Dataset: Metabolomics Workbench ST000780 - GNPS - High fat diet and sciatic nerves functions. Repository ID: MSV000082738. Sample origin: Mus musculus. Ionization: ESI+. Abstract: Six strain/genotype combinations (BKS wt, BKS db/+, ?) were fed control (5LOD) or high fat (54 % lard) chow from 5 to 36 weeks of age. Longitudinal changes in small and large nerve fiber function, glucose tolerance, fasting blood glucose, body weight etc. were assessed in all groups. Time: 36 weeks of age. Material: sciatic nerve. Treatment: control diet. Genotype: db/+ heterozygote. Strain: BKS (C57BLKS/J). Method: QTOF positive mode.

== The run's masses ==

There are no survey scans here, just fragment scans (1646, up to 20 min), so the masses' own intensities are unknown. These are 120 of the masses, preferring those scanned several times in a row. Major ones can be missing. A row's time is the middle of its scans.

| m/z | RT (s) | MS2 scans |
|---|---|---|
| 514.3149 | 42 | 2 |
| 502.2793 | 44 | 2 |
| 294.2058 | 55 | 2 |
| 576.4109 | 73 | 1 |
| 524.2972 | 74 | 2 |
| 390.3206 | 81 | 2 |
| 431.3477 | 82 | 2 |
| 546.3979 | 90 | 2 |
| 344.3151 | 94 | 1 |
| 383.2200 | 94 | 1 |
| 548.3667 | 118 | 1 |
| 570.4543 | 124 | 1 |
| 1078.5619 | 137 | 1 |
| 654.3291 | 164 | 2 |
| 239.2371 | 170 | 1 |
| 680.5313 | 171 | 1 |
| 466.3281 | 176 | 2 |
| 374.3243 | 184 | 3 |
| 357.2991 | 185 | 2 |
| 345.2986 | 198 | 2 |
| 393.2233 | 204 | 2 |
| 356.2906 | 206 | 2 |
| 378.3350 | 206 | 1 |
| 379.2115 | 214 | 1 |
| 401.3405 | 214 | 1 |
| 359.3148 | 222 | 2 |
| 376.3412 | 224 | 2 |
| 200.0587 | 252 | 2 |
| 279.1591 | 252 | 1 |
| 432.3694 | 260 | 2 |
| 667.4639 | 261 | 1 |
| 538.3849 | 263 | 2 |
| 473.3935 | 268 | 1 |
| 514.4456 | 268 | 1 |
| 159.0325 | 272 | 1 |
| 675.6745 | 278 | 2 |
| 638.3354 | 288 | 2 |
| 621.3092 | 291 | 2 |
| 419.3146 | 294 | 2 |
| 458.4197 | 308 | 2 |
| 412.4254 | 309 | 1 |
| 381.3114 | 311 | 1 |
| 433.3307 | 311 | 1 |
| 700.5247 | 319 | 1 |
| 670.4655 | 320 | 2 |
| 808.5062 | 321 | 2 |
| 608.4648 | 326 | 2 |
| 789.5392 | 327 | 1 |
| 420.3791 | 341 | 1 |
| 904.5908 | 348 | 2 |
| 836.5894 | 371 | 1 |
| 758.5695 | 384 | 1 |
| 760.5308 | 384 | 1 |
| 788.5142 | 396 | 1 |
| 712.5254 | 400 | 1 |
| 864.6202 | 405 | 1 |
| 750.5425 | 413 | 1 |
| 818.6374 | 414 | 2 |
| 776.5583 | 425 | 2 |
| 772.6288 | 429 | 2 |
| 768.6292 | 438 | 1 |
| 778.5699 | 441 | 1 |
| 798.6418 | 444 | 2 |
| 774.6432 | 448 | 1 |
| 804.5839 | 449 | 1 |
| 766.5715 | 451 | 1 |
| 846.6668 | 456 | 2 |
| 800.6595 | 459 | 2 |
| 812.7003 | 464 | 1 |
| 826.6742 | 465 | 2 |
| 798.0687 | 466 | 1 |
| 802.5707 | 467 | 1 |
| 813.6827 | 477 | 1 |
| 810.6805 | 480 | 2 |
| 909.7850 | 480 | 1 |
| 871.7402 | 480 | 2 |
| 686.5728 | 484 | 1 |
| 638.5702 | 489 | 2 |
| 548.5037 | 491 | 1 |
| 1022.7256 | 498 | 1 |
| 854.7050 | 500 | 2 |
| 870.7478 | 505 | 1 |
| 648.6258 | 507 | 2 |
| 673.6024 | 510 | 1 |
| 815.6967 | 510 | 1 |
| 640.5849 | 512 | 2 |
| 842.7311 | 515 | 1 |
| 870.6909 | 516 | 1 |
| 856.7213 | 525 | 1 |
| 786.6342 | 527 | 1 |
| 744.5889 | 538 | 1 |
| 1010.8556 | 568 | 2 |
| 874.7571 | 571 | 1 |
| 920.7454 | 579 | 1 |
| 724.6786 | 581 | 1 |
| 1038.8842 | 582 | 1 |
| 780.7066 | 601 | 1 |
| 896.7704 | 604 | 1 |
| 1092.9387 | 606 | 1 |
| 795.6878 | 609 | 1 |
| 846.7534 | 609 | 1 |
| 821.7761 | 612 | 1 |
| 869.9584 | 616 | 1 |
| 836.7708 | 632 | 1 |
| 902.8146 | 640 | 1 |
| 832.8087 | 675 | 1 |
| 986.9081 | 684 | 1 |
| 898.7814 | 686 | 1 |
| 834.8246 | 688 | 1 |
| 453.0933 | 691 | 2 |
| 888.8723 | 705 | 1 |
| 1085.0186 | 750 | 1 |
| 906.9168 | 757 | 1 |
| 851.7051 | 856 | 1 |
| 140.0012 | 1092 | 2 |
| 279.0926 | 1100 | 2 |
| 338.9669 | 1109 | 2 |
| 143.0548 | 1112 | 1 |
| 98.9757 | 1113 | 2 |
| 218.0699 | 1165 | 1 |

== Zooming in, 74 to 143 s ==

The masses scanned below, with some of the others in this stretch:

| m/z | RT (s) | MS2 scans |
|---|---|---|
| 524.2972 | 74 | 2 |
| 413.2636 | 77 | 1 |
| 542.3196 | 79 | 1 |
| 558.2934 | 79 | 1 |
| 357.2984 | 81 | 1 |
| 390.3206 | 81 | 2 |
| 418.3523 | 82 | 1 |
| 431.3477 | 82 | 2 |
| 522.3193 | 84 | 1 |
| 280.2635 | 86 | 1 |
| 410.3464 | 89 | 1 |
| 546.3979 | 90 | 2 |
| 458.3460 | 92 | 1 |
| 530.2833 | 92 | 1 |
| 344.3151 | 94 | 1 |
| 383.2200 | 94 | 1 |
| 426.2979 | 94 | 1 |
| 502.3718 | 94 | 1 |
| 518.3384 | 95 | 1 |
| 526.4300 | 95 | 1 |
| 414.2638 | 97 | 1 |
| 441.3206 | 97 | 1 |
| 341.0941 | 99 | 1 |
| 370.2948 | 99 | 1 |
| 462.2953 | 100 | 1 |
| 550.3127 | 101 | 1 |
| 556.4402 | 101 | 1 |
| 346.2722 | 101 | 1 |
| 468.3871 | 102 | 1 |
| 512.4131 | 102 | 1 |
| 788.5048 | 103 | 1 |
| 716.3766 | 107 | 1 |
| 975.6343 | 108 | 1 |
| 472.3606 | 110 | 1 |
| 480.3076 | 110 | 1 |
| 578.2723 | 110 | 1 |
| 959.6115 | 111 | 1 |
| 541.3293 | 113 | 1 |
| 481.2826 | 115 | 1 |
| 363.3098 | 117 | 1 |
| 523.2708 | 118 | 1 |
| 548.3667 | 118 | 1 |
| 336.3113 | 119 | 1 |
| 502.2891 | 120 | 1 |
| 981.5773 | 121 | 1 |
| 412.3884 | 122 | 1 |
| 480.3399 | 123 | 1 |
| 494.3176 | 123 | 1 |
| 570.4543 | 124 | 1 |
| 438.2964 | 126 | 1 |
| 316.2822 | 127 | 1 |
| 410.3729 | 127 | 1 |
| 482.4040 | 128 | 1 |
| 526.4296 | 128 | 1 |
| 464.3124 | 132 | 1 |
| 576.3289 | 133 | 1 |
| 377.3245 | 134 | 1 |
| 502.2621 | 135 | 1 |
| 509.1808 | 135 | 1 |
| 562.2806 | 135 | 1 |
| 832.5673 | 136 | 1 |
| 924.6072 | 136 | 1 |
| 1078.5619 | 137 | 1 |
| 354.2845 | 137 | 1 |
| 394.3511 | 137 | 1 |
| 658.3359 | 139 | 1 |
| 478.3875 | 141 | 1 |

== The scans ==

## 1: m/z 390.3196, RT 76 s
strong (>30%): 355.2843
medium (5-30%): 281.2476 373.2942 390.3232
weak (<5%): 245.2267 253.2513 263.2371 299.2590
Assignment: Likely formula C21H40O5 ([M+NH4]+, ion C21H44NO5+).
Fragment ions:
  263.2371 C18H31O+
  281.2476 C18H33O2+
  355.2843 C21H39O4+
  373.2942 C21H41O5+
  390.3232 precursor

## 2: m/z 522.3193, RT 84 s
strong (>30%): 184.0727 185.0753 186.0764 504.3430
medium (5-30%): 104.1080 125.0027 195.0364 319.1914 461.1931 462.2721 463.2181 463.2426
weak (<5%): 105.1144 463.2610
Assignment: Likely formula C25H48NO8P ([M+H]+, ion C25H49NO8P+).

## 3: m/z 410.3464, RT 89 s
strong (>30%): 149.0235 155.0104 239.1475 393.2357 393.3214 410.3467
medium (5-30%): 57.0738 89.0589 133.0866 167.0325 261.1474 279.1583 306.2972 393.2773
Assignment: Precursor loses NH3 to 393.3214. Small ions: 133.0866 C6H13O3+, 89.0589 C4H9O2+. Commonly read as 133.0866 (polyethylene glycol unit), 89.0589 (polyethylene glycol unit), though other structures fit.

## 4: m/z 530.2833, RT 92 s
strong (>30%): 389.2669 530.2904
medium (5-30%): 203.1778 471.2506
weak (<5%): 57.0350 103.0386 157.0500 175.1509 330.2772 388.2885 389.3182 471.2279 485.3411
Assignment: Composition C26H45NO8P+; not identified further.

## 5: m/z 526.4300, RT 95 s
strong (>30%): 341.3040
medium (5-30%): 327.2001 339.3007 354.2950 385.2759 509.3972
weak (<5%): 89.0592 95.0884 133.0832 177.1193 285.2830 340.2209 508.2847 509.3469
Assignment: Ion formula probably C27H60NO8+. This spectrum alone may not be enough to confirm it.

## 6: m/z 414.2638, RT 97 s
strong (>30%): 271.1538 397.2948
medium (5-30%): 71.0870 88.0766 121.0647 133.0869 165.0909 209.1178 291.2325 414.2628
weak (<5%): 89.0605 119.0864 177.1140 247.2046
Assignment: Small ions: 133.0869 C6H13O3+, 88.0766 C4H10NO+.

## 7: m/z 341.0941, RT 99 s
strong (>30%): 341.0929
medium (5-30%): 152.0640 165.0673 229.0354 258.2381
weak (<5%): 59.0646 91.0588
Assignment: Ion formula probably C19H18O4P+.

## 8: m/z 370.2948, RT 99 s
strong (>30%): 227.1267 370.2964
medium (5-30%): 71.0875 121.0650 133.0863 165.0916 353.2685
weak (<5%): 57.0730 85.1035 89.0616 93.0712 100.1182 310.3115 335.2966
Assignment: Composition C21H40NO4+; not identified further. This scan alone may not settle the call.

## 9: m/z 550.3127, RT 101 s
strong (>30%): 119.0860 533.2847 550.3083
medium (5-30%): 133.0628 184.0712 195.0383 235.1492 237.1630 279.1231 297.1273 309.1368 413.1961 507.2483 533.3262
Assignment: Small ions: 119.0860 C9H11+.

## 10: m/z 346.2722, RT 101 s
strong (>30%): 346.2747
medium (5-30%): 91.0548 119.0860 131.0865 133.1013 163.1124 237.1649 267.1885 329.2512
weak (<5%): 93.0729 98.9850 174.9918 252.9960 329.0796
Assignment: Ion formula probably C22H36NO2+.
Fragment ions:
  91.0548 C7H7+
  119.0860 C9H11+
  131.0865 C10H11+
  133.1013 C10H13+
  163.1124 C11H15O+
  346.2747 precursor

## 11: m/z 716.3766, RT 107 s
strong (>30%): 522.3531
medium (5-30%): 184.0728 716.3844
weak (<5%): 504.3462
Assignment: Ranked ion formulas (unconfirmed): C42H54NO9+ 0.11.

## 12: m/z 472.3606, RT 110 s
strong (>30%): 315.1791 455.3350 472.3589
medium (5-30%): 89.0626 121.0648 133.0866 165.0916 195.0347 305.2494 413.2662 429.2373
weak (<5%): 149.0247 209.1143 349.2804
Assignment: Precursor loses NH3 to 455.3350. Small ions: 133.0866 C6H13O3+. Commonly read as 133.0866 (polyethylene glycol unit), though other structures fit.

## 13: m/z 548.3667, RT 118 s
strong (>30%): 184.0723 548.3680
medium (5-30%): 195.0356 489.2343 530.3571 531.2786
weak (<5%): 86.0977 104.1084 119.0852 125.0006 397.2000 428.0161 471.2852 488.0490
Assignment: LPC 20:2, C28H54NO7P, [M+H]+; lysophosphatidylcholine by its class-specific fragments.
Fragment ions:
  119.0852 C9H11+
  125.0006 C2H6O4P+
  548.3680 precursor

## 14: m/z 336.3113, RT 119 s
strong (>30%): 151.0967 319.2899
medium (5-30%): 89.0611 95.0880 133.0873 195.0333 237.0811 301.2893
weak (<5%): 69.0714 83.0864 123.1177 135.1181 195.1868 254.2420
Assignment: Ion formula probably C18H42NO4+. This scan alone may not settle the call.

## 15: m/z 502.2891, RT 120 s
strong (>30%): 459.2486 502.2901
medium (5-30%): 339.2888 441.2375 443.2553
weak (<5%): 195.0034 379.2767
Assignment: Lipid LPE 18:1 (C23H46NO7P, [M+Na]+), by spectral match.
Fragment ions:
  195.0034 C3H9NaO6P+
  441.2375 C21H39NaO6P+
  459.2486 C21H41NaO7P+
  502.2901 precursor

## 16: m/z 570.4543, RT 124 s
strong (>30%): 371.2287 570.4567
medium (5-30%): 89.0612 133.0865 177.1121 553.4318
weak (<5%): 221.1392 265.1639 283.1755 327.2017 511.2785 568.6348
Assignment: Likely formula C29H60O9 ([M+NH4]+, ion C29H64NO9+).
Fragment ions:
  133.0865 C6H13O3+
  177.1121 C8H17O4+
  221.1392 C10H21O5+
  327.2017 C14H31O8+
  371.2287 C16H35O9+
  553.4318 C29H61O9+
  570.4567 precursor
Chance of each structure for C29H60O9 [M+NH4]+:
  CCCCCCCCCCCC(C)OCCOCCOCCOCCOCCOCCOCCOCCO, p=0.23
  CCCCCCCCCCCCCOCCOCCOCCOCCOCCOCCOCCOCCO, p=0.06
  CCCCCCC(CCCCCC)OCCOCCOCCOCCOCCOCCOCCOCCO (in silico), p=0.03
  none of these, p=0.68

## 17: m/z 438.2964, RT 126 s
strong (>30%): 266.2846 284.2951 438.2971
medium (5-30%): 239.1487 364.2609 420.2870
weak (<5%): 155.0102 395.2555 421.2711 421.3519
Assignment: C21H44NO6P, seen as [M+H]+: LPE O-16:1.
Fragment ions:
  155.0102 C3H8O5P+
  266.2846 C18H36N+
  284.2951 C18H38NO+
  364.2609 C18H39NO4P+
  420.2870 C21H43NO5P+
  438.2971 precursor

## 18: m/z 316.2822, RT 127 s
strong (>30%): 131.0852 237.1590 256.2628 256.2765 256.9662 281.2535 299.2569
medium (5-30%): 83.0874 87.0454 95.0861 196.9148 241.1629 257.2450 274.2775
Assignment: Precursor loses NH3 to 299.2569, C2H4O2 to 256.2628. Small ions: 95.0861 C7H11+.

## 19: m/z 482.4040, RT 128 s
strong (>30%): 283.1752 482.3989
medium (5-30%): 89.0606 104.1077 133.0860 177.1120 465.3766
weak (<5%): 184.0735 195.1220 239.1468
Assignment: Small ions: 104.1077 C5H14NO+, 89.0606 C4H9O2+.

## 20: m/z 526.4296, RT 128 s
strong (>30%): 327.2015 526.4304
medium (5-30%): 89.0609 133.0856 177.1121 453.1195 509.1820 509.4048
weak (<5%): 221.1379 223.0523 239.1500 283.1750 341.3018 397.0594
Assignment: Likely formula C27H56O8 ([M+NH4]+, ion C27H60NO8+).
Fragment ions:
  327.2015 C14H31O8+
  509.4048 C27H57O8+
  526.4304 precursor

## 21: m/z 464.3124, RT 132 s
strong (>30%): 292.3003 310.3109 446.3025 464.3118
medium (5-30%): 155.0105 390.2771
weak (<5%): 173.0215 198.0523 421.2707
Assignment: Composition C23H47NO6P+; not identified further.
Fragment ions:
  155.0105 C3H8O5P+
  173.0215 C3H10O6P+
  292.3003 C20H38N+
  310.3109 C20H40NO+
  390.2771 C20H41NO4P+
  446.3025 C23H45NO5P+
  464.3118 precursor

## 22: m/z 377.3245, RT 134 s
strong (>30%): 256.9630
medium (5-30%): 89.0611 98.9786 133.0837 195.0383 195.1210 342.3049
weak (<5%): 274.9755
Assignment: Ion formula probably C21H45O5+. This ion alone may not settle the call.

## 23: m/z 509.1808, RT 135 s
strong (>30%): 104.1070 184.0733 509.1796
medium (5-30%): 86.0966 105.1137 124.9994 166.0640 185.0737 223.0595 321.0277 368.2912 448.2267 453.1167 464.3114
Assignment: Small ions: 105.1137 C3H13N4+, 104.1070 C5H14NO+, 86.0966 C5H12N+. Commonly read as 104.1070 (choline), though other structures fit.

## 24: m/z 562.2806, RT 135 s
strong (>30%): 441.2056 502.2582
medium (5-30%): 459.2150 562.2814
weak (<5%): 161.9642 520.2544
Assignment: Ranked ion formulas (unconfirmed): C33H40NO7+ 0.10.

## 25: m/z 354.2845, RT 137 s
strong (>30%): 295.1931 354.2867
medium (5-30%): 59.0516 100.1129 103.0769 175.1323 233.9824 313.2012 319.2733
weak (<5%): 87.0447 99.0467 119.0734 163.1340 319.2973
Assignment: Ion formula probably C17H40NO6+. This spectrum alone may not be enough to confirm it.

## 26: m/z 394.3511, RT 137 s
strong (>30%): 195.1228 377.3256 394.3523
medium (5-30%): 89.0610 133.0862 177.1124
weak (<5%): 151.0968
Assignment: Likely formula C21H44O5 ([M+NH4]+, ion C21H48NO5+). Class: Organooxygen compounds.
Fragment ions:
  151.0968 C6H15O4+
  195.1228 C8H19O5+
  377.3256 C21H45O5+
  394.3523 precursor
Chance of each structure for C21H44O5 [M+NH4]+:
  2-[2-[2-(2-tridecoxyethoxy)ethoxy]ethoxy]ethanol, CCCCCCCCCCCCCOCCOCCOCCOCCO, p=0.26
  2-[2-[2-[2-(11-methyldodecoxy)ethoxy]ethoxy]ethoxy]ethanol, CC(C)CCCCCCCCCCOCCOCCOCCOCCO, p=0.03
  none of these, p=0.71

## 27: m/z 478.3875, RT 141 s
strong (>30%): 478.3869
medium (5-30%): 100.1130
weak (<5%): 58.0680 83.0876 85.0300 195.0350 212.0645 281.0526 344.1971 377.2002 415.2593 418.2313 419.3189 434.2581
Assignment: Ranked ion formulas (unconfirmed): C29H52NO4+ 0.20. Small ions: 100.1130 C6H14N+.

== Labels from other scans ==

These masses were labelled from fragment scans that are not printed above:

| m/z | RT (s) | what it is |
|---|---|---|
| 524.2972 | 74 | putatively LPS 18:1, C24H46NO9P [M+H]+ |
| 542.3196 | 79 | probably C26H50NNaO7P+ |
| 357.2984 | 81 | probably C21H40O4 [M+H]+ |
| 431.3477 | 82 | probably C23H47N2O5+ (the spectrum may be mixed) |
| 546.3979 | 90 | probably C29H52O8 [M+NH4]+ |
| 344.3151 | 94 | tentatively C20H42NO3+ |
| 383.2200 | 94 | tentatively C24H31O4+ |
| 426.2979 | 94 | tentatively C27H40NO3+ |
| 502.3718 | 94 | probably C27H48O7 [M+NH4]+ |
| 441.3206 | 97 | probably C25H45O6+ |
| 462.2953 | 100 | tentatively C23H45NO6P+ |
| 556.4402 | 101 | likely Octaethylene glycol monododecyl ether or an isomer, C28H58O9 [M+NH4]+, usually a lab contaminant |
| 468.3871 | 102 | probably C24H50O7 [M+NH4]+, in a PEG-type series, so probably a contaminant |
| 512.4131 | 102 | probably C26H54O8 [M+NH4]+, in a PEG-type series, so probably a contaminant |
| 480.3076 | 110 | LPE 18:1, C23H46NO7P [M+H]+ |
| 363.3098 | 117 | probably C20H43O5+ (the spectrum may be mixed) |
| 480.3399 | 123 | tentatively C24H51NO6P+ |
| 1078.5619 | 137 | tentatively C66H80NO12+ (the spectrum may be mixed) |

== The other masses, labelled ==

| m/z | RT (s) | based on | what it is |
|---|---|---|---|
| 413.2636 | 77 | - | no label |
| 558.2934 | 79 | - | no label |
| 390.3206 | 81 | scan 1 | probably C21H40O5 [M+NH4]+ |
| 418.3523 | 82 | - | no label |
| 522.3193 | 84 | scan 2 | probably C25H48NO8P [M+H]+ |
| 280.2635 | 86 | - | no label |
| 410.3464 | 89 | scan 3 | no label |
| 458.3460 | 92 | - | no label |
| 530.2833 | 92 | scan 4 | probably C26H45NO8P+ |
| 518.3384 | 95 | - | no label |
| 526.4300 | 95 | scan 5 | tentatively C27H60NO8+ |
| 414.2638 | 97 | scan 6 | no label |
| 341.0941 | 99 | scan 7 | tentatively C19H18O4P+ |
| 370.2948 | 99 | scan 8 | probably C21H40NO4+ |
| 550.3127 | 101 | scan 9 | no label |
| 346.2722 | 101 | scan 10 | tentatively C22H36NO2+ |
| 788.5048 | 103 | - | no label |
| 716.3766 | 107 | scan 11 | no label |
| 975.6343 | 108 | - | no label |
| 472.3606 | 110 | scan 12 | no label |
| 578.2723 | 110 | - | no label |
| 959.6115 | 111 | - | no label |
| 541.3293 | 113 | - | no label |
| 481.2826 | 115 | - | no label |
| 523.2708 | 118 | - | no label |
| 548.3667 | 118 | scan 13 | LPC 20:2, C28H54NO7P [M+H]+ |
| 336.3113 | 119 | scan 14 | tentatively C18H42NO4+, in a PEG-type series, so probably a contaminant |
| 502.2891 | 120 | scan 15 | putatively LPE 18:1, C23H46NO7P [M+Na]+ |
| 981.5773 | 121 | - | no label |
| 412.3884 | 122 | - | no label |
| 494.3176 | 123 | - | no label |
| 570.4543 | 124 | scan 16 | probably C29H60O9 [M+NH4]+ |
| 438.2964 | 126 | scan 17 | putatively LPE O-16:1, C21H44NO6P [M+H]+ |
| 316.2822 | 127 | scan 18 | no label |
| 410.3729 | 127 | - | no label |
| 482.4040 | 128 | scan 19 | no label |
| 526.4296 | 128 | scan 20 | probably C27H56O8 [M+NH4]+ |
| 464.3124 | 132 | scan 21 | C23H47NO6P+ |
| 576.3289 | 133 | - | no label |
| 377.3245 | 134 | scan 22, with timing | probably [M+H]+ of the molecule that gives 394.3511 (C21H44O5) |
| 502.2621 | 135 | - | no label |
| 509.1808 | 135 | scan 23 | no label |
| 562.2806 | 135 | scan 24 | no label |
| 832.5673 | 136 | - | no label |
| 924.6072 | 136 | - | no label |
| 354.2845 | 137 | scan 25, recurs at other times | tentatively C17H40NO6+ (perhaps background, or a peak's tail) |
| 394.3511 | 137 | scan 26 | probably C21H44O5 [M+NH4]+ |
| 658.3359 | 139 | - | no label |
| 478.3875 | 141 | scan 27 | no label |

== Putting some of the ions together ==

- At 137 s, 2 masses probably come from one molecule, C21H44O5: 394.3511 [M+NH4]+ and 377.3245 [M+H]+.